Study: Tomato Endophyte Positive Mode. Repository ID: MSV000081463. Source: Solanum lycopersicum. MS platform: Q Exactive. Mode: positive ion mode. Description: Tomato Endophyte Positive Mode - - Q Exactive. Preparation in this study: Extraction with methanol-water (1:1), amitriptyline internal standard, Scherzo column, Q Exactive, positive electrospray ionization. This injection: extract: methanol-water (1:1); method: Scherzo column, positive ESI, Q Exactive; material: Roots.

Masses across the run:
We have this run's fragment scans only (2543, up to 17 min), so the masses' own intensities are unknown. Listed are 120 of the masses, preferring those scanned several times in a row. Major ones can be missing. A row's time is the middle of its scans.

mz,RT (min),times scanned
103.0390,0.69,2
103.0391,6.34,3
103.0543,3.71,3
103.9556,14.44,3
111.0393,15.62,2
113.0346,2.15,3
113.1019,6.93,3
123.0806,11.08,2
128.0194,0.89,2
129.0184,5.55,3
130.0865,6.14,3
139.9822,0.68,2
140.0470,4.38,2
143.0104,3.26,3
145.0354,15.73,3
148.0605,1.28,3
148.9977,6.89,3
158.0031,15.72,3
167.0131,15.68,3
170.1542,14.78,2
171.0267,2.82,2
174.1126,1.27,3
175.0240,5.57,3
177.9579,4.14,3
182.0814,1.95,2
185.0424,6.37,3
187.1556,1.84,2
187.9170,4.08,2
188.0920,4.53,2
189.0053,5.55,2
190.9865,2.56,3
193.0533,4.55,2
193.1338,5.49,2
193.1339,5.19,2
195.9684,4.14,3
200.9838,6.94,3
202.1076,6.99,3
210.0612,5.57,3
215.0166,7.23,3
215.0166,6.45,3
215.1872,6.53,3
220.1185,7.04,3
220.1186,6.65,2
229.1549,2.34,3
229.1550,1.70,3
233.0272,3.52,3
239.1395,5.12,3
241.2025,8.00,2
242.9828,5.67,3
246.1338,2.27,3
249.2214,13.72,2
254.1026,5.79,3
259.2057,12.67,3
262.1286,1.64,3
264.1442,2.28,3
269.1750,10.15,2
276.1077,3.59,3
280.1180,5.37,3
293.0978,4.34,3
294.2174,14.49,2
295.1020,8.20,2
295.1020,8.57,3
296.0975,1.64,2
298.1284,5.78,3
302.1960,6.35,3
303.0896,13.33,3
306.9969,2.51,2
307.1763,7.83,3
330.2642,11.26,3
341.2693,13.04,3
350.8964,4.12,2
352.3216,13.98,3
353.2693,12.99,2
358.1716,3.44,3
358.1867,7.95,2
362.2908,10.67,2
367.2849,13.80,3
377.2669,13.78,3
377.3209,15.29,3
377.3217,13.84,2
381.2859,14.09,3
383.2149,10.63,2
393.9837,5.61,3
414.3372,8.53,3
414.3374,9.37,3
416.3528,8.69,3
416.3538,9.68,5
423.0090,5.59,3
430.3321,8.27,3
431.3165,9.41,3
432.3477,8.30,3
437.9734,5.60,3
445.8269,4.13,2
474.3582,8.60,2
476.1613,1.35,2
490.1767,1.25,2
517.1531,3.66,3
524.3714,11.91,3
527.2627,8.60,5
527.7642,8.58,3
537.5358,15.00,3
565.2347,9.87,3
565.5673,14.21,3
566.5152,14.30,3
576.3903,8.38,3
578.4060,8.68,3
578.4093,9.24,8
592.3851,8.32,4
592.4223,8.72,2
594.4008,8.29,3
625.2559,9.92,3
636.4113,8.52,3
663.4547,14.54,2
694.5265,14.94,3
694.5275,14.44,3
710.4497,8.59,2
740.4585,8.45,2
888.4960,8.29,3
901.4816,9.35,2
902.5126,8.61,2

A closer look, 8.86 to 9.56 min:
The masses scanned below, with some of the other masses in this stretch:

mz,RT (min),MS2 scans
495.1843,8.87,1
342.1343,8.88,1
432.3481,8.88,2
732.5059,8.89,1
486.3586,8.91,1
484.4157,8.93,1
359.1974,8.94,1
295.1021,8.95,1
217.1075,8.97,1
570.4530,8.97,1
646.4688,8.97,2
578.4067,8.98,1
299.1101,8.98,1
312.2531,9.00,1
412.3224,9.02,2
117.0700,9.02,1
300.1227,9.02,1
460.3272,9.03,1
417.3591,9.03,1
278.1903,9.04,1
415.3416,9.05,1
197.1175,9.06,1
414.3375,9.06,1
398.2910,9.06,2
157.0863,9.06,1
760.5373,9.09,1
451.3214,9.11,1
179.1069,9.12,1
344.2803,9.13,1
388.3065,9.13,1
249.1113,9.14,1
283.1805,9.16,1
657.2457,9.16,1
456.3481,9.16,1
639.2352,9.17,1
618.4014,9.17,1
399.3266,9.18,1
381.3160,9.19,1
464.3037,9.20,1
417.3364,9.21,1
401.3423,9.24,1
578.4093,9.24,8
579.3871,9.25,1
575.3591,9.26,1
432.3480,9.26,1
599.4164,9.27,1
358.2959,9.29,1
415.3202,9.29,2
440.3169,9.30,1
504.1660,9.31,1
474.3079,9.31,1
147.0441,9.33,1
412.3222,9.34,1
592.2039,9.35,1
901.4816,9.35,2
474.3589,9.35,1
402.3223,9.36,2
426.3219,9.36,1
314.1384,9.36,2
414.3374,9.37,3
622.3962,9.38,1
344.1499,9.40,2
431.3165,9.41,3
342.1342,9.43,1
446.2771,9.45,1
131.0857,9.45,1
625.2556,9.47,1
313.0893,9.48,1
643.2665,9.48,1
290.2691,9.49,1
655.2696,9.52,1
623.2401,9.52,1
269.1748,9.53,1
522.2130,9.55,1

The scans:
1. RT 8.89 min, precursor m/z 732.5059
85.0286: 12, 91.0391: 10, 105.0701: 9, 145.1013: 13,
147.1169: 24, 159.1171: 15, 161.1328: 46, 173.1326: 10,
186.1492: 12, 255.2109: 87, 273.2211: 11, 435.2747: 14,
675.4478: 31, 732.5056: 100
Best ion formula, uncertain: C42H70NO9+. Estimated probability 0.57.
Peak formulas, by exact mass: 85.0286 = C4H5O2+; 91.0391 = C3H7O3+; 105.0701 = C8H9+; 145.1013 = C11H13+; 147.1169 = C11H15+; 159.1171 = C12H15+; 161.1328 = C12H17+; 173.1326 = C13H17+; 186.1492 = C10H20NO2+; 255.2109 = C19H27+; 273.2211 = C19H29O+; 435.2747 = C25H39O6+; 675.4478 = C39H63O9+; 732.5056 = C42H70NO9+ precursor

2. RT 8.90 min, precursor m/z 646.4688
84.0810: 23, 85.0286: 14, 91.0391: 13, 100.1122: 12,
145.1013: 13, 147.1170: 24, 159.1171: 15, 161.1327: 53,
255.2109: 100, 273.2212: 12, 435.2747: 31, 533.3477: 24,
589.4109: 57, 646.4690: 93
Best ion formula, uncertain: C38H64NO7+. Estimated probability 0.58.
Peak formulas, by exact mass: 84.0810 = C5H10N+; 85.0286 = C4H5O2+; 91.0391 = C3H7O3+; 100.1122 = C6H14N+; 145.1013 = C11H13+; 147.1170 = C11H15+; 159.1171 = C12H15+; 161.1327 = C12H17+; 255.2109 = C19H27+; 273.2212 = C19H29O+; 435.2747 = C25H39O6+; 533.3477 = C31H49O7+; 589.4109 = C35H57O7+; 646.4690 = C38H64NO7+ precursor

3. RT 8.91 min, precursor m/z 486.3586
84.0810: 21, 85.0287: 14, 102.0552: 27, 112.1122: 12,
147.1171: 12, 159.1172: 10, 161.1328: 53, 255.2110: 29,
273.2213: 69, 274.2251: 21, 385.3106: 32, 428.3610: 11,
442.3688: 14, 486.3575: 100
Best ion formula, uncertain: C30H48NO4+. Estimated probability 0.80.
Peak formulas, by exact mass: 84.0810 = C5H10N+; 85.0287 = C4H5O2+; 102.0552 = C4H8NO2+; 112.1122 = C7H14N+; 147.1171 = C11H15+; 159.1172 = C12H15+; 161.1328 = C12H17+; 255.2110 = C19H27+; 273.2213 = C19H29O+; 385.3106 = C26H41O2+; 442.3688 = C29H48NO2+; 486.3575 = C30H48NO4+ precursor
Candidates for C30H47NO4 [M+H]+, with the chance of each: CC(=O)OC1CCC2(C)C(CCC3C2CCC2(C)C3CC3OC4(CCC(C)CN4C=O)C(C)C32)C1 0.22; not listed 0.78

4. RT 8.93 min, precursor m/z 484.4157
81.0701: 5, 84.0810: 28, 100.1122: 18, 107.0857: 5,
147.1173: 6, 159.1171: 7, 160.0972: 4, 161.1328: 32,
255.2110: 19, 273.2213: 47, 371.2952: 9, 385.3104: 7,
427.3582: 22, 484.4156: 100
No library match. Candidate ion formulas, none certain: C32H54NO2+, score 0.89. Under C32H54NO2+: fragment formulas: 427.3582 C29H47O2+, 385.3104 C26H41O2+, 371.2952 C25H39O2+, 273.2213 C19H29O+, 255.2110 C19H27+, 161.1328 C12H17+, 159.1171 C12H15+, 147.1173 C11H15+, 107.0857 C8H11+, 100.1122 C6H14N+, 84.0810 C5H10N+, 81.0701 C6H9+.

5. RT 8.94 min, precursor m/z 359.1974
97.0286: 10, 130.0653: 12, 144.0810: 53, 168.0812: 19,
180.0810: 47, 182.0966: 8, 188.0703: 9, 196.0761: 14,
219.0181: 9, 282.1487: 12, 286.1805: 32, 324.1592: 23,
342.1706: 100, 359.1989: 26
Best ion formula, uncertain: C20H27N2O4+. Estimated probability 0.78.
Peak formulas, by exact mass: 97.0286 = C5H5O2+; 130.0653 = C9H8N+; 144.0810 = C10H10N+; 168.0812 = C12H10N+; 180.0810 = C13H10N+; 182.0966 = C13H12N+; 188.0703 = C11H10NO2+; 196.0761 = C13H10NO+; 282.1487 = C18H20NO2+; 286.1805 = C18H24NO2+; 324.1592 = C20H22NO3+; 342.1706 = C20H24NO4+; 359.1989 = C20H27N2O4+ precursor

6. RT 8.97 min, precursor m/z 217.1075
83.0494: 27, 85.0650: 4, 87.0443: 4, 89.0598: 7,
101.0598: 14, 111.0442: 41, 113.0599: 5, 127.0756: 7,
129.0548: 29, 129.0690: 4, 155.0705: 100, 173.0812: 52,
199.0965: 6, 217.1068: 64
The ion is C10H17O5+. Estimated probability 0.99.
Peak formulas, by exact mass: 83.0494 = C5H7O+; 87.0443 = C4H7O2+; 89.0598 = C4H9O2+; 101.0598 = C5H9O2+; 111.0442 = C6H7O2+; 113.0599 = C6H9O2+; 127.0756 = C7H11O2+; 129.0548 = C6H9O3+; 155.0705 = C8H11O3+; 173.0812 = C8H13O4+; 199.0965 = C10H15O4+; 217.1068 = C10H17O5+ precursor

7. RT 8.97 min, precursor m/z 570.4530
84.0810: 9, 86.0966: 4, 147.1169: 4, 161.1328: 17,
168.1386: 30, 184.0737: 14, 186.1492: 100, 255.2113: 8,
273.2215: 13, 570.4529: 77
Best ion formula, uncertain: C36H60NO4+. Estimated probability 0.67.
Peak formulas, by exact mass: 84.0810 = C5H10N+; 161.1328 = C12H17+; 168.1386 = C10H18NO+; 186.1492 = C10H20NO2+; 255.2113 = C19H27+; 273.2215 = C19H29O+; 570.4529 = C36H60NO4+ precursor

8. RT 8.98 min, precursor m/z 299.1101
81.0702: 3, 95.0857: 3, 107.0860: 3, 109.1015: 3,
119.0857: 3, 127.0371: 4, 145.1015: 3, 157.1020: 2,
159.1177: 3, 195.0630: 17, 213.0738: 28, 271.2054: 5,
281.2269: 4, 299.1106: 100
C12H20NaO7+; most likely C12H20O7 as [M+Na]+. No structure assigned. Estimated probability 0.98.
Peak formulas, by exact mass: 81.0702 = C6H9+; 95.0857 = C7H11+; 107.0860 = C8H11+; 109.1015 = C8H13+; 119.0857 = C9H11+; 127.0371 = C4H8NaO3+; 145.1015 = C11H13+; 157.1020 = C12H13+; 195.0630 = C8H12NaO4+; 213.0738 = C8H14NaO5+; 299.1106 = C12H20NaO7+ precursor
Candidates for C12H20O7 [M+Na]+, with the chance of each: 3R-[3R-(3R-Hydroxybutyryloxy)-butyryloxy)buteric acid, CC(O)CC(=O)OC(C)CC(=O)OC(C)CC(=O)O 0.36; not listed 0.64

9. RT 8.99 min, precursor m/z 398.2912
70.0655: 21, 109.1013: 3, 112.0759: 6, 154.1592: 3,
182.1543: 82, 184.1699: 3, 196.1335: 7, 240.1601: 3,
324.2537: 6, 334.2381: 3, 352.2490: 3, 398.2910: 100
Best ion formula, uncertain: C22H40NO5+. A better scan would help confirm this. Estimated probability 0.88.
Peak formulas, by exact mass: 70.0655 = C4H8N+; 112.0759 = C6H10NO+; 182.1543 = C11H20NO+; 196.1335 = C11H18NO2+; 324.2537 = C19H34NO3+; 352.2490 = C20H34NO4+; 398.2910 = C22H40NO5+ precursor

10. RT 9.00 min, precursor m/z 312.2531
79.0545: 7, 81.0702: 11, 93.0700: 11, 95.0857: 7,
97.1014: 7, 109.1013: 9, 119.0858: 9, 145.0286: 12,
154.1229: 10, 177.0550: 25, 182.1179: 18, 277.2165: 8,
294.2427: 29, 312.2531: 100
The ion is C18H34NO3+. Estimated probability 0.91.
Peak formulas, by exact mass: 79.0545 = C6H7+; 81.0702 = C6H9+; 93.0700 = C7H9+; 95.0857 = C7H11+; 97.1014 = C7H13+; 109.1013 = C8H13+; 119.0858 = C9H11+; 154.1229 = C9H16NO+; 182.1179 = C10H16NO2+; 277.2165 = C18H29O2+; 294.2427 = C18H32NO2+; 312.2531 = C18H34NO3+ precursor

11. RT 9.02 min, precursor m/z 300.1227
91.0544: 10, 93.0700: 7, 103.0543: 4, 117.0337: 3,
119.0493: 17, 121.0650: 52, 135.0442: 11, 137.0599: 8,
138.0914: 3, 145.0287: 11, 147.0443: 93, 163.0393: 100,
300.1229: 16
Level 3: C17H17NO4 | [M+H]+ | n-trans-caffeoyltyramine or isomer | O=C(C=Cc1ccc(O)c(O)c1)NCCc1ccc(O)cc1. Belongs to Phenylpropanoids and polyketides > Cinnamic acids and derivatives.
Peak formulas, by exact mass: 91.0544 = C7H7+; 93.0700 = C7H9+; 103.0543 = C8H7+; 117.0337 = C8H5O+; 121.0650 = C8H9O+; 135.0442 = C8H7O2+; 138.0914 = C8H12NO+; 145.0287 = C9H5O2+; 163.0393 = C9H7O3+; 300.1229 = C17H18NO4+ precursor

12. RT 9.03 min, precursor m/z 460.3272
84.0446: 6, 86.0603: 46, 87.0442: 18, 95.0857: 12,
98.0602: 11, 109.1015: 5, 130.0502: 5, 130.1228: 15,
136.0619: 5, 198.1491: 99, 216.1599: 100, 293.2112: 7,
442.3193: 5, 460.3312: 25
Best ion formula, uncertain: C24H46NO7+. Estimated probability 0.89.
Peak formulas, by exact mass: 84.0446 = C4H6NO+; 86.0603 = C4H8NO+; 87.0442 = C4H7O2+; 95.0857 = C7H11+; 98.0602 = C5H8NO+; 109.1015 = C8H13+; 130.0502 = C5H8NO3+; 130.1228 = C7H16NO+; 198.1491 = C11H20NO2+; 216.1599 = C11H22NO3+; 460.3312 = C24H46NO7+ precursor

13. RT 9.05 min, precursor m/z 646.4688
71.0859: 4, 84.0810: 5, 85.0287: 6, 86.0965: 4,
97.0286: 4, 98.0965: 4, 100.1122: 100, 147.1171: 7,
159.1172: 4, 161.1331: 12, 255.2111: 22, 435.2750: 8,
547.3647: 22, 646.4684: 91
Best ion formula, uncertain: C38H64NO7+. Estimated probability 0.51.
Peak formulas, by exact mass: 71.0859 = C5H11+; 84.0810 = C5H10N+; 85.0287 = C4H5O2+; 97.0286 = C5H5O2+; 100.1122 = C6H14N+; 147.1171 = C11H15+; 159.1172 = C12H15+; 161.1331 = C12H17+; 255.2111 = C19H27+; 435.2750 = C25H39O6+; 547.3647 = C32H51O7+; 646.4684 = C38H64NO7+ precursor

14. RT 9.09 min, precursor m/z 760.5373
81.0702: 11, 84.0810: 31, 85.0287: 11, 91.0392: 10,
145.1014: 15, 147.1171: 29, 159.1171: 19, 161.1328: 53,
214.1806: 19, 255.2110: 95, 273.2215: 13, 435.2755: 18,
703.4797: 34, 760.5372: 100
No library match. No formula scored well. Low-mass fragments fit 161.1328 C12H17+, 159.1171 C12H15+, 147.1171 C11H15+, 145.1014 C11H13+, 91.0392 C3H7O3+, 85.0287 C4H5O2+, 84.0810 C5H10N+, 81.0702 C6H9+.

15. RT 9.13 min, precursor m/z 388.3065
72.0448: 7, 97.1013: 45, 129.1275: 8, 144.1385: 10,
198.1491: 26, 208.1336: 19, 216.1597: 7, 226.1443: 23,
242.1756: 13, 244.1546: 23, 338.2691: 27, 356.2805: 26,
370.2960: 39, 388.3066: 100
C21H42NO5+; most likely C21H41NO5 as [M+H]+. No structure assigned. Estimated probability 0.86.
Peak formulas, by exact mass: 72.0448 = C3H6NO+; 97.1013 = C7H13+; 129.1275 = C8H17O+; 144.1385 = C8H18NO+; 198.1491 = C11H20NO2+; 208.1336 = C12H18NO2+; 216.1597 = C11H22NO3+; 242.1756 = C13H24NO3+; 244.1546 = C12H22NO4+; 338.2691 = C20H36NO3+; 356.2805 = C20H38NO4+; 370.2960 = C21H40NO4+; 388.3066 = C21H42NO5+ precursor

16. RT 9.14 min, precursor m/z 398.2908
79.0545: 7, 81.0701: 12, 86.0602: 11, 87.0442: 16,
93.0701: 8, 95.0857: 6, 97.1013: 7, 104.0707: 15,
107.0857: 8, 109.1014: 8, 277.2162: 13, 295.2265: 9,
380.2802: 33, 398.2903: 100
The ion is C22H40NO5+. Estimated probability 0.99.
Peak formulas, by exact mass: 79.0545 = C6H7+; 81.0701 = C6H9+; 86.0602 = C4H8NO+; 87.0442 = C4H7O2+; 93.0701 = C7H9+; 95.0857 = C7H11+; 97.1013 = C7H13+; 104.0707 = C4H10NO2+; 107.0857 = C8H11+; 109.1014 = C8H13+; 277.2162 = C18H29O2+; 295.2265 = C18H31O3+; 380.2802 = C22H38NO4+; 398.2903 = C22H40NO5+ precursor

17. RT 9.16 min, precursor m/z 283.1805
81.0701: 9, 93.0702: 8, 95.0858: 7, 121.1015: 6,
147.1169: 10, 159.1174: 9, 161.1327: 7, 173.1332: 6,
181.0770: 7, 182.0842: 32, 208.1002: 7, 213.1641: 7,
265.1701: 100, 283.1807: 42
C18H23N2O+; most likely C18H22N2O as [M+H]+. No structure assigned. Estimated probability 0.82.
Peak formulas, by exact mass: 81.0701 = C6H9+; 93.0702 = C7H9+; 95.0858 = C7H11+; 121.1015 = C9H13+; 147.1169 = C11H15+; 159.1174 = C12H15+; 161.1327 = C12H17+; 173.1332 = C13H17+; 181.0770 = C12H9N2+; 182.0842 = C12H10N2+•; 213.1641 = C16H21+; 265.1701 = C18H21N2+; 283.1807 = C18H23N2O+ precursor
Candidates for C18H22N2O [M+H]+, with the chance of each: CCCCCCC(O)c1nccc2c1[nH]c1ccccc12 (in silico) 0.08; CCCCCC(O)Cc1nccc2c1[nH]c1ccccc12 (in silico) 0.04; not listed 0.88

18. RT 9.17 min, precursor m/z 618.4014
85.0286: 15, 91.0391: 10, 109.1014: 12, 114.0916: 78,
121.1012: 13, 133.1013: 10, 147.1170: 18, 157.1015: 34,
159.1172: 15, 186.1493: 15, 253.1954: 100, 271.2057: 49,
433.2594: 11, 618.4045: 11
C35H56NO8+; most likely C35H55NO8 as [M+H]+. No structure assigned. Estimated probability 0.98. Class: Steroids and steroid derivatives.
Peak formulas, by exact mass: 85.0286 = C4H5O2+; 91.0391 = C3H7O3+; 109.1014 = C8H13+; 114.0916 = C6H12NO+; 121.1012 = C9H13+; 133.1013 = C10H13+; 147.1170 = C11H15+; 157.1015 = C12H13+; 159.1172 = C12H15+; 186.1493 = C10H20NO2+; 253.1954 = C19H25+; 271.2057 = C19H27O+; 433.2594 = C25H37O6+; 618.4045 = C35H56NO8+ precursor
Candidates for C35H55NO8 [M+H]+, with the chance of each: CC(=O)N1CC(C)CCC12OC1CC3C4CC=C5CC(OC6OC(CO)C(O)C(O)C6O)CCC5(C)C4CCC3(C)C1C2C (in silico) 0.21; not listed 0.79

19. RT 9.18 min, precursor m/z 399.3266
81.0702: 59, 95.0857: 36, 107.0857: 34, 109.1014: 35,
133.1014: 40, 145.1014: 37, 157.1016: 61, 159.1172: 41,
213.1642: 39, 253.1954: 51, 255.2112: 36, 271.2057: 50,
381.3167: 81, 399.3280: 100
The ion is C27H43O2+. Estimated probability 0.99. Class: Steroids and steroid derivatives.
Peak formulas, by exact mass: 81.0702 = C6H9+; 95.0857 = C7H11+; 107.0857 = C8H11+; 109.1014 = C8H13+; 133.1014 = C10H13+; 145.1014 = C11H13+; 157.1016 = C12H13+; 159.1172 = C12H15+; 213.1642 = C16H21+; 253.1954 = C19H25+; 255.2112 = C19H27+; 271.2057 = C19H27O+; 381.3167 = C27H41O+; 399.3280 = C27H43O2+ precursor

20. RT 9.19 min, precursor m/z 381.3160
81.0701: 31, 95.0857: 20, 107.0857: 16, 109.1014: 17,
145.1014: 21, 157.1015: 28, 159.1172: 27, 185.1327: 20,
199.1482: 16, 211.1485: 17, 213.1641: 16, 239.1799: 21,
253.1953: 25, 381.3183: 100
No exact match. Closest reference: 24-oxocholesterol (LMST01010133), CC(C)C(=O)CCC(C)C1CCC2C3CC=C4CC(O)CCC4(C)C3CCC12C ([M+H-H2O]+ 383.3308), shifted by -2.0157 (-H2). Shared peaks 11, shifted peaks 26. That gives C27H41O+. Treat the relationship as a lead only.
Peak formulas, by exact mass: 81.0701 = C6H9+; 95.0857 = C7H11+; 107.0857 = C8H11+; 109.1014 = C8H13+; 145.1014 = C11H13+; 157.1015 = C12H13+; 159.1172 = C12H15+; 185.1327 = C14H17+; 199.1482 = C15H19+; 211.1485 = C16H19+; 213.1641 = C16H21+; 239.1799 = C18H23+; 253.1953 = C19H25+; 381.3183 = C27H41O+ precursor

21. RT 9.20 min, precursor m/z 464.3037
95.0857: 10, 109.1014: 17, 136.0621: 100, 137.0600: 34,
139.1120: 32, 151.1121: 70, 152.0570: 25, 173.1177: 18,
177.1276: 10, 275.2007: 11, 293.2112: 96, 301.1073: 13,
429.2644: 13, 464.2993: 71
Best ion formula, uncertain: C26H42NO6+. Estimated probability 0.74.
Peak formulas, by exact mass: 95.0857 = C7H11+; 109.1014 = C8H13+; 137.0600 = C8H9O2+; 139.1120 = C9H15O+; 151.1121 = C10H15O+; 173.1177 = C9H17O3+; 177.1276 = C12H17O+; 275.2007 = C18H27O2+; 293.2112 = C18H29O3+; 429.2644 = C26H37O5+; 464.2993 = C26H42NO6+ precursor

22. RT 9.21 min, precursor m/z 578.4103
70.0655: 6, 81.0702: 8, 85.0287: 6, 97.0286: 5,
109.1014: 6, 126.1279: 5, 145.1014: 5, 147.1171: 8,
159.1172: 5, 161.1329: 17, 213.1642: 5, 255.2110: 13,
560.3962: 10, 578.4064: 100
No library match. Candidate ion formulas, none certain: C30H60NO7S+, score 0.12. Low-mass fragments fit 161.1329 C12H17+, 159.1172 C12H15+, 147.1171 C11H15+, 145.1014 C11H13+, 126.1279 C8H16N+, 109.1014 C8H13+, 97.0286 C5H5O2+, 85.0287 C4H5O2+, 81.0702 C6H9+, 70.0655 C4H8N+.

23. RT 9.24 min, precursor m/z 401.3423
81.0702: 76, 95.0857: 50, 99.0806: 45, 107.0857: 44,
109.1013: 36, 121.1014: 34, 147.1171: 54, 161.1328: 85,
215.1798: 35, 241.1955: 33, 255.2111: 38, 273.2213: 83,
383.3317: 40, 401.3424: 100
The ion is C27H45O2+. Estimated probability 1.00. Class: Steroids and steroid derivatives.
Peak formulas, by exact mass: 81.0702 = C6H9+; 95.0857 = C7H11+; 99.0806 = C6H11O+; 107.0857 = C8H11+; 109.1013 = C8H13+; 121.1014 = C9H13+; 147.1171 = C11H15+; 161.1328 = C12H17+; 215.1798 = C16H23+; 241.1955 = C18H25+; 255.2111 = C19H27+; 273.2213 = C19H29O+; 383.3317 = C27H43O+; 401.3424 = C27H45O2+ precursor

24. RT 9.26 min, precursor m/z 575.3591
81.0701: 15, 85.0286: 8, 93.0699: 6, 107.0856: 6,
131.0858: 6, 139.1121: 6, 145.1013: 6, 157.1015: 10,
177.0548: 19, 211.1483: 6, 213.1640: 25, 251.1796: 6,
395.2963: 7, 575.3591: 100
The ion is C33H51O8+. Estimated probability 0.97.
Peak formulas, by exact mass: 81.0701 = C6H9+; 85.0286 = C4H5O2+; 93.0699 = C7H9+; 107.0856 = C8H11+; 131.0858 = C10H11+; 139.1121 = C9H15O+; 145.1013 = C11H13+; 157.1015 = C12H13+; 177.0548 = C10H9O3+; 211.1483 = C16H19+; 213.1640 = C16H21+; 251.1796 = C19H23+; 395.2963 = C27H39O2+; 575.3591 = C33H51O8+ precursor

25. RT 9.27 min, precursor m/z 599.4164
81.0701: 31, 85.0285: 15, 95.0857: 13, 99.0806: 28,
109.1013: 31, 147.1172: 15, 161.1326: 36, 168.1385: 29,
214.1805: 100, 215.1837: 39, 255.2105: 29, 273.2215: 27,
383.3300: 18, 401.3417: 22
C33H59O9+; most likely C33H58O9 as [M+H]+. No structure assigned. Estimated probability 0.94. Class: Steroids and steroid derivatives.
Peak formulas, by exact mass: 81.0701 = C6H9+; 85.0285 = C4H5O2+; 95.0857 = C7H11+; 99.0806 = C6H11O+; 109.1013 = C8H13+; 147.1172 = C11H15+; 161.1326 = C12H17+; 255.2105 = C19H27+; 273.2215 = C19H29O+; 401.3417 = C27H45O2+
Candidates for C33H58O9 [M+H]+, with the chance of each: CC(CCC(O)C(C)C1C(O)CC2C3CCC4CC(O)CCC4(C)C3CCC21C)COC1OC(CO)C(O)C(O)C1O (in silico) 0.12; not listed 0.88

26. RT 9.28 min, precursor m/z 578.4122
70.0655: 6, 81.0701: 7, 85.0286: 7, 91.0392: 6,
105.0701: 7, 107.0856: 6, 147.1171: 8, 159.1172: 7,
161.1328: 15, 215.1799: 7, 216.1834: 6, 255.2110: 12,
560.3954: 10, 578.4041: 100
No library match. No formula scored well. Low-mass fragments fit 161.1328 C12H17+, 159.1172 C12H15+, 147.1171 C11H15+, 107.0856 C8H11+, 105.0701 C8H9+, 91.0392 C3H7O3+, 85.0286 C4H5O2+, 81.0701 C6H9+, 70.0655 C4H8N+.

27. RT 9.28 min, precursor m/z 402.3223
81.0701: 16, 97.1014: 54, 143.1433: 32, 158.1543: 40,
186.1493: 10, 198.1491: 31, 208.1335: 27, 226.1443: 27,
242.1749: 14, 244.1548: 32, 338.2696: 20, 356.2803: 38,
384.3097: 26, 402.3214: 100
Best ion formula, uncertain: C22H44NO5+. Estimated probability 0.50.
Peak formulas, by exact mass: 81.0701 = C6H9+; 97.1014 = C7H13+; 143.1433 = C9H19O+; 158.1543 = C9H20NO+; 186.1493 = C10H20NO2+; 198.1491 = C11H20NO2+; 208.1335 = C12H18NO2+; 242.1749 = C13H24NO3+; 244.1548 = C12H22NO4+; 338.2696 = C20H36NO3+; 356.2803 = C20H38NO4+; 384.3097 = C22H42NO4+; 402.3214 = C22H44NO5+ precursor

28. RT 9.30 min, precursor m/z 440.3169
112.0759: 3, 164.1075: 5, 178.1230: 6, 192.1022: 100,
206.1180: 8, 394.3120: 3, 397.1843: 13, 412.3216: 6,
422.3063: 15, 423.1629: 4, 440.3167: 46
Best ion formula, uncertain: C28H42NO3+. Estimated probability 0.63.
Peak formulas, by exact mass: 164.1075 = C10H14NO+; 178.1230 = C11H16NO+; 192.1022 = C11H14NO2+; 206.1180 = C12H16NO2+; 412.3216 = C27H42NO2+; 422.3063 = C28H40NO2+; 440.3167 = C28H42NO3+ precursor

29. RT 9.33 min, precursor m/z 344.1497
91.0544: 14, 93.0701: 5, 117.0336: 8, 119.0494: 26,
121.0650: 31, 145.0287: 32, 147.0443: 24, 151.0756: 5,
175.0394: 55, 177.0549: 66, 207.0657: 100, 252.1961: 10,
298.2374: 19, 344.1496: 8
The ion is C19H22NO5+. Estimated probability 1.00. Class: Cinnamic acids and derivatives.
Peak formulas, by exact mass: 91.0544 = C7H7+; 93.0701 = C7H9+; 117.0336 = C8H5O+; 119.0494 = C8H7O+; 121.0650 = C8H9O+; 145.0287 = C9H5O2+; 147.0443 = C9H7O2+; 151.0756 = C9H11O2+; 175.0394 = C10H7O3+; 177.0549 = C10H9O3+; 207.0657 = C11H11O4+; 344.1496 = C19H22NO5+ precursor

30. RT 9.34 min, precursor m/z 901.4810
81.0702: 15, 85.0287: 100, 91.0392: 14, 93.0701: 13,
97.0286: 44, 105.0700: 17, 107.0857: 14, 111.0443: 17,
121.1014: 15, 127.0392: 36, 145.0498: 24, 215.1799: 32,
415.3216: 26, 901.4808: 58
The ion is C45H73O18+. Estimated probability 0.92. Class: Steroids and steroid derivatives.
Peak formulas, by exact mass: 81.0702 = C6H9+; 85.0287 = C4H5O2+; 91.0392 = C3H7O3+; 93.0701 = C7H9+; 97.0286 = C5H5O2+; 105.0700 = C8H9+; 107.0857 = C8H11+; 111.0443 = C6H7O2+; 121.1014 = C9H13+; 127.0392 = C6H7O3+; 145.0498 = C6H9O4+; 215.1799 = C16H23+; 415.3216 = C27H43O3+; 901.4808 = C45H73O18+ precursor

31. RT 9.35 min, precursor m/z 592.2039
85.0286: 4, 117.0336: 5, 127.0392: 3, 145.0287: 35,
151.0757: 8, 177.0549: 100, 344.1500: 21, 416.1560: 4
C28H34NO13+; most likely C28H33NO13 as [M+H]+. No structure assigned. Estimated probability 0.97. Class: Organooxygen compounds.
Peak formulas, by exact mass: 85.0286 = C4H5O2+; 117.0336 = C8H5O+; 145.0287 = C9H5O2+; 151.0757 = C9H11O2+; 177.0549 = C10H9O3+; 344.1500 = C19H22NO5+

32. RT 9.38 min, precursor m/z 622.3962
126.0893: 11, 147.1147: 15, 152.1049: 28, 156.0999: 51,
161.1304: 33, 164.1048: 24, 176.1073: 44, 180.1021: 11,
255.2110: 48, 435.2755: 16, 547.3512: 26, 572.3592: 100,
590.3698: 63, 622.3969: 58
C34H56NO9+; most likely C34H55NO9 as [M+H]+. No structure assigned. Estimated probability 0.93. Class: Steroids and steroid derivatives.
Peak formulas, by exact mass: 176.1073 = C11H14NO+; 180.1021 = C10H14NO2+; 255.2110 = C19H27+; 435.2755 = C25H39O6+; 547.3512 = C31H49NO7+•; 572.3592 = C33H50NO7+; 590.3698 = C33H52NO8+; 622.3969 = C34H56NO9+ precursor

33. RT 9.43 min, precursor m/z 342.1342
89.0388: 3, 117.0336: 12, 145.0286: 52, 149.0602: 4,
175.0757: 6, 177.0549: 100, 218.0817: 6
The ion is C19H20NO5+. Estimated probability 1.00.
Peak formulas, by exact mass: 117.0336 = C8H5O+; 145.0286 = C9H5O2+; 149.0602 = C9H9O2+; 175.0757 = C11H11O2+; 177.0549 = C10H9O3+; 218.0817 = C12H12NO3+

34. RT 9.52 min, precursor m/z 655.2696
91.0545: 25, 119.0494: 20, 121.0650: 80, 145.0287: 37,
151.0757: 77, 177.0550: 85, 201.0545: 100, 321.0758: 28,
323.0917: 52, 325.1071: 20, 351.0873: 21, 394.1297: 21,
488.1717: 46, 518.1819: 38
C37H39N2O9+; most likely C37H38N2O9 as [M+H]+. No structure assigned. Estimated probability 0.98.
Peak formulas, by exact mass: 91.0545 = C7H7+; 119.0494 = C8H7O+; 121.0650 = C8H9O+; 145.0287 = C9H5O2+; 151.0757 = C9H11O2+; 177.0550 = C10H9O3+; 201.0545 = C12H9O3+; 321.0758 = C19H13O5+; 323.0917 = C19H15O5+; 325.1071 = C19H17O5+; 351.0873 = C20H15O6+; 394.1297 = C22H20NO6+; 488.1717 = C28H26NO7+; 518.1819 = C29H28NO8+

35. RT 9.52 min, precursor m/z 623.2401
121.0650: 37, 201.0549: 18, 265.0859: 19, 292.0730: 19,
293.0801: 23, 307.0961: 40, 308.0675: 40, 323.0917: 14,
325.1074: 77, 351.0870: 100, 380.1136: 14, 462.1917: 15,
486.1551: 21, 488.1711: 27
C36H35N2O8+; most likely C36H34N2O8 as [M+H]+. No structure assigned. Estimated probability 0.98. Class: 2-arylbenzofuran flavonoids.
Peak formulas, by exact mass: 121.0650 = C8H9O+; 201.0549 = C12H9O3+; 265.0859 = C17H13O3+; 292.0730 = C18H12O4+•; 293.0801 = C18H13O4+; 307.0961 = C19H15O4+; 308.0675 = C18H12O5+•; 323.0917 = C19H15O5+; 325.1074 = C19H17O5+; 351.0870 = C20H15O6+; 380.1136 = C21H18NO6+; 462.1917 = C27H28NO6+; 486.1551 = C28H24NO7+; 488.1711 = C28H26NO7+

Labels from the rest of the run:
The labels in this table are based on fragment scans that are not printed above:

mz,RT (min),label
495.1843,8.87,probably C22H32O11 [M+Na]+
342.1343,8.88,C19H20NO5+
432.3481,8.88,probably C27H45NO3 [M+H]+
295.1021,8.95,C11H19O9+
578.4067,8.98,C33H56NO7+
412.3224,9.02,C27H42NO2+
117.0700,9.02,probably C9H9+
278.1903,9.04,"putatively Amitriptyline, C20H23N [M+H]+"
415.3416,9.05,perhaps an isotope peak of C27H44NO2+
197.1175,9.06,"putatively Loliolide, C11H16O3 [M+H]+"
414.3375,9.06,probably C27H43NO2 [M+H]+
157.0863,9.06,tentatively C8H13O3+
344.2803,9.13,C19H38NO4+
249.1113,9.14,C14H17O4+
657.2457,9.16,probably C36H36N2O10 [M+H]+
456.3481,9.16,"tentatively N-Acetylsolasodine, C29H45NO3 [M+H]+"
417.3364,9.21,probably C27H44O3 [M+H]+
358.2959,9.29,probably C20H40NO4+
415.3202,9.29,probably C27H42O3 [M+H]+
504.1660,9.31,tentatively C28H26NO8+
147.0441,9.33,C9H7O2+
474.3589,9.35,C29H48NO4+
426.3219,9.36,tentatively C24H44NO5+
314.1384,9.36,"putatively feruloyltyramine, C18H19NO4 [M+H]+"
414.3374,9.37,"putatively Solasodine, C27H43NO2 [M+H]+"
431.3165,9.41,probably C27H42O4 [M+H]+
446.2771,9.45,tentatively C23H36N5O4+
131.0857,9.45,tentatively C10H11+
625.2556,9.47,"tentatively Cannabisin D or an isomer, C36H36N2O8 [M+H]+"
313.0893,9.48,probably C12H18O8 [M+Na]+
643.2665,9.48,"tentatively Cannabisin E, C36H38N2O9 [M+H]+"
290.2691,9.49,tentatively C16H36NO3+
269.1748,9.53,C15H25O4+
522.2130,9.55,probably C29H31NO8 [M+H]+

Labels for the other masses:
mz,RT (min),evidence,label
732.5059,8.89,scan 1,tentatively C42H70NO9+
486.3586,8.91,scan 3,tentatively C30H48NO4+
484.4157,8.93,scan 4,not assigned
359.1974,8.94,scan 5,tentatively C20H27N2O4+
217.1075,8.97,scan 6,C10H17O5+
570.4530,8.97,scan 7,tentatively C36H60NO4+
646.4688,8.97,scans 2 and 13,tentatively C38H64NO7+
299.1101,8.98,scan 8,probably C12H20O7 [M+Na]+
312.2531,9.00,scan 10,C18H34NO3+
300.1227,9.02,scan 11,"tentatively n-trans-caffeoyltyramine or an isomer, C17H17NO4 [M+H]+"
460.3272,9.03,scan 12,tentatively C24H46NO7+
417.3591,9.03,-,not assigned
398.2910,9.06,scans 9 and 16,tentatively C22H40NO5+
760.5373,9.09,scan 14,not assigned
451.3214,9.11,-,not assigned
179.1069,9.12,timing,probably [M+H-H2O]+ of the molecule that gives 197.1175 (putatively Loliolide)
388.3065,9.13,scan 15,probably C21H41NO5 [M+H]+
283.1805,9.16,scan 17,probably C18H22N2O [M+H]+
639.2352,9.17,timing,probably [M+H-H2O]+ of the molecule that gives 657.2457 (C36H36N2O10)
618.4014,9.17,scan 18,probably C35H55NO8 [M+H]+
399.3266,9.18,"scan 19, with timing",probably [M+H-H2O]+ of the molecule that gives 417.3364 (C27H44O3)
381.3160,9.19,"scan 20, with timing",probably [M+H-2H2O]+ of the molecule that gives 417.3364 (C27H44O3)
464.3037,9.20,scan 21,tentatively C26H42NO6+
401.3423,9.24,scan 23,C27H45O2+
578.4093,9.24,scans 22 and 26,not assigned
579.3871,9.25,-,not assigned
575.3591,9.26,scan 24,C33H51O8+
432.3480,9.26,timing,probably [M+NH4]+ of the molecule that gives 415.3202 (C27H42O3)
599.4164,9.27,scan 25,probably C33H58O9 [M+H]+
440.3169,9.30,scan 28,tentatively C28H42NO3+
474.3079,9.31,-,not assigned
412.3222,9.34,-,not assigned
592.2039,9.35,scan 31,probably C28H33NO13 [M+H]+
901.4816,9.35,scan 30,C45H73O18+
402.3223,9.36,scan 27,tentatively C22H44NO5+
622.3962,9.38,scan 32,probably C34H55NO9 [M+H]+
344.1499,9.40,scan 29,C19H22NO5+
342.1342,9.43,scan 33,C19H20NO5+
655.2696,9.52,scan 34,probably C37H38N2O9 [M+H]+
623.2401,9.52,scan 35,probably C36H34N2O8 [M+H]+

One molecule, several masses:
- At 9.06 min, 2 masses probably come from one molecule, putatively Loliolide (C11H16O3): 197.1175 [M+H]+ and 179.1069 [M+H-H2O]+.
- At 9.16 min, 2 masses probably come from one molecule, C36H36N2O10: 657.2457 [M+H]+ and 639.2352 [M+H-H2O]+.
- At 9.21 min, 3 masses probably come from one molecule, C27H44O3: 417.3364 [M+H]+, 399.3266 [M+H-H2O]+ and 381.3160 [M+H-2H2O]+.
- At 9.29 min, 2 masses probably come from one molecule, C27H42O3: 415.3202 [M+H]+ and 432.3480 [M+NH4]+.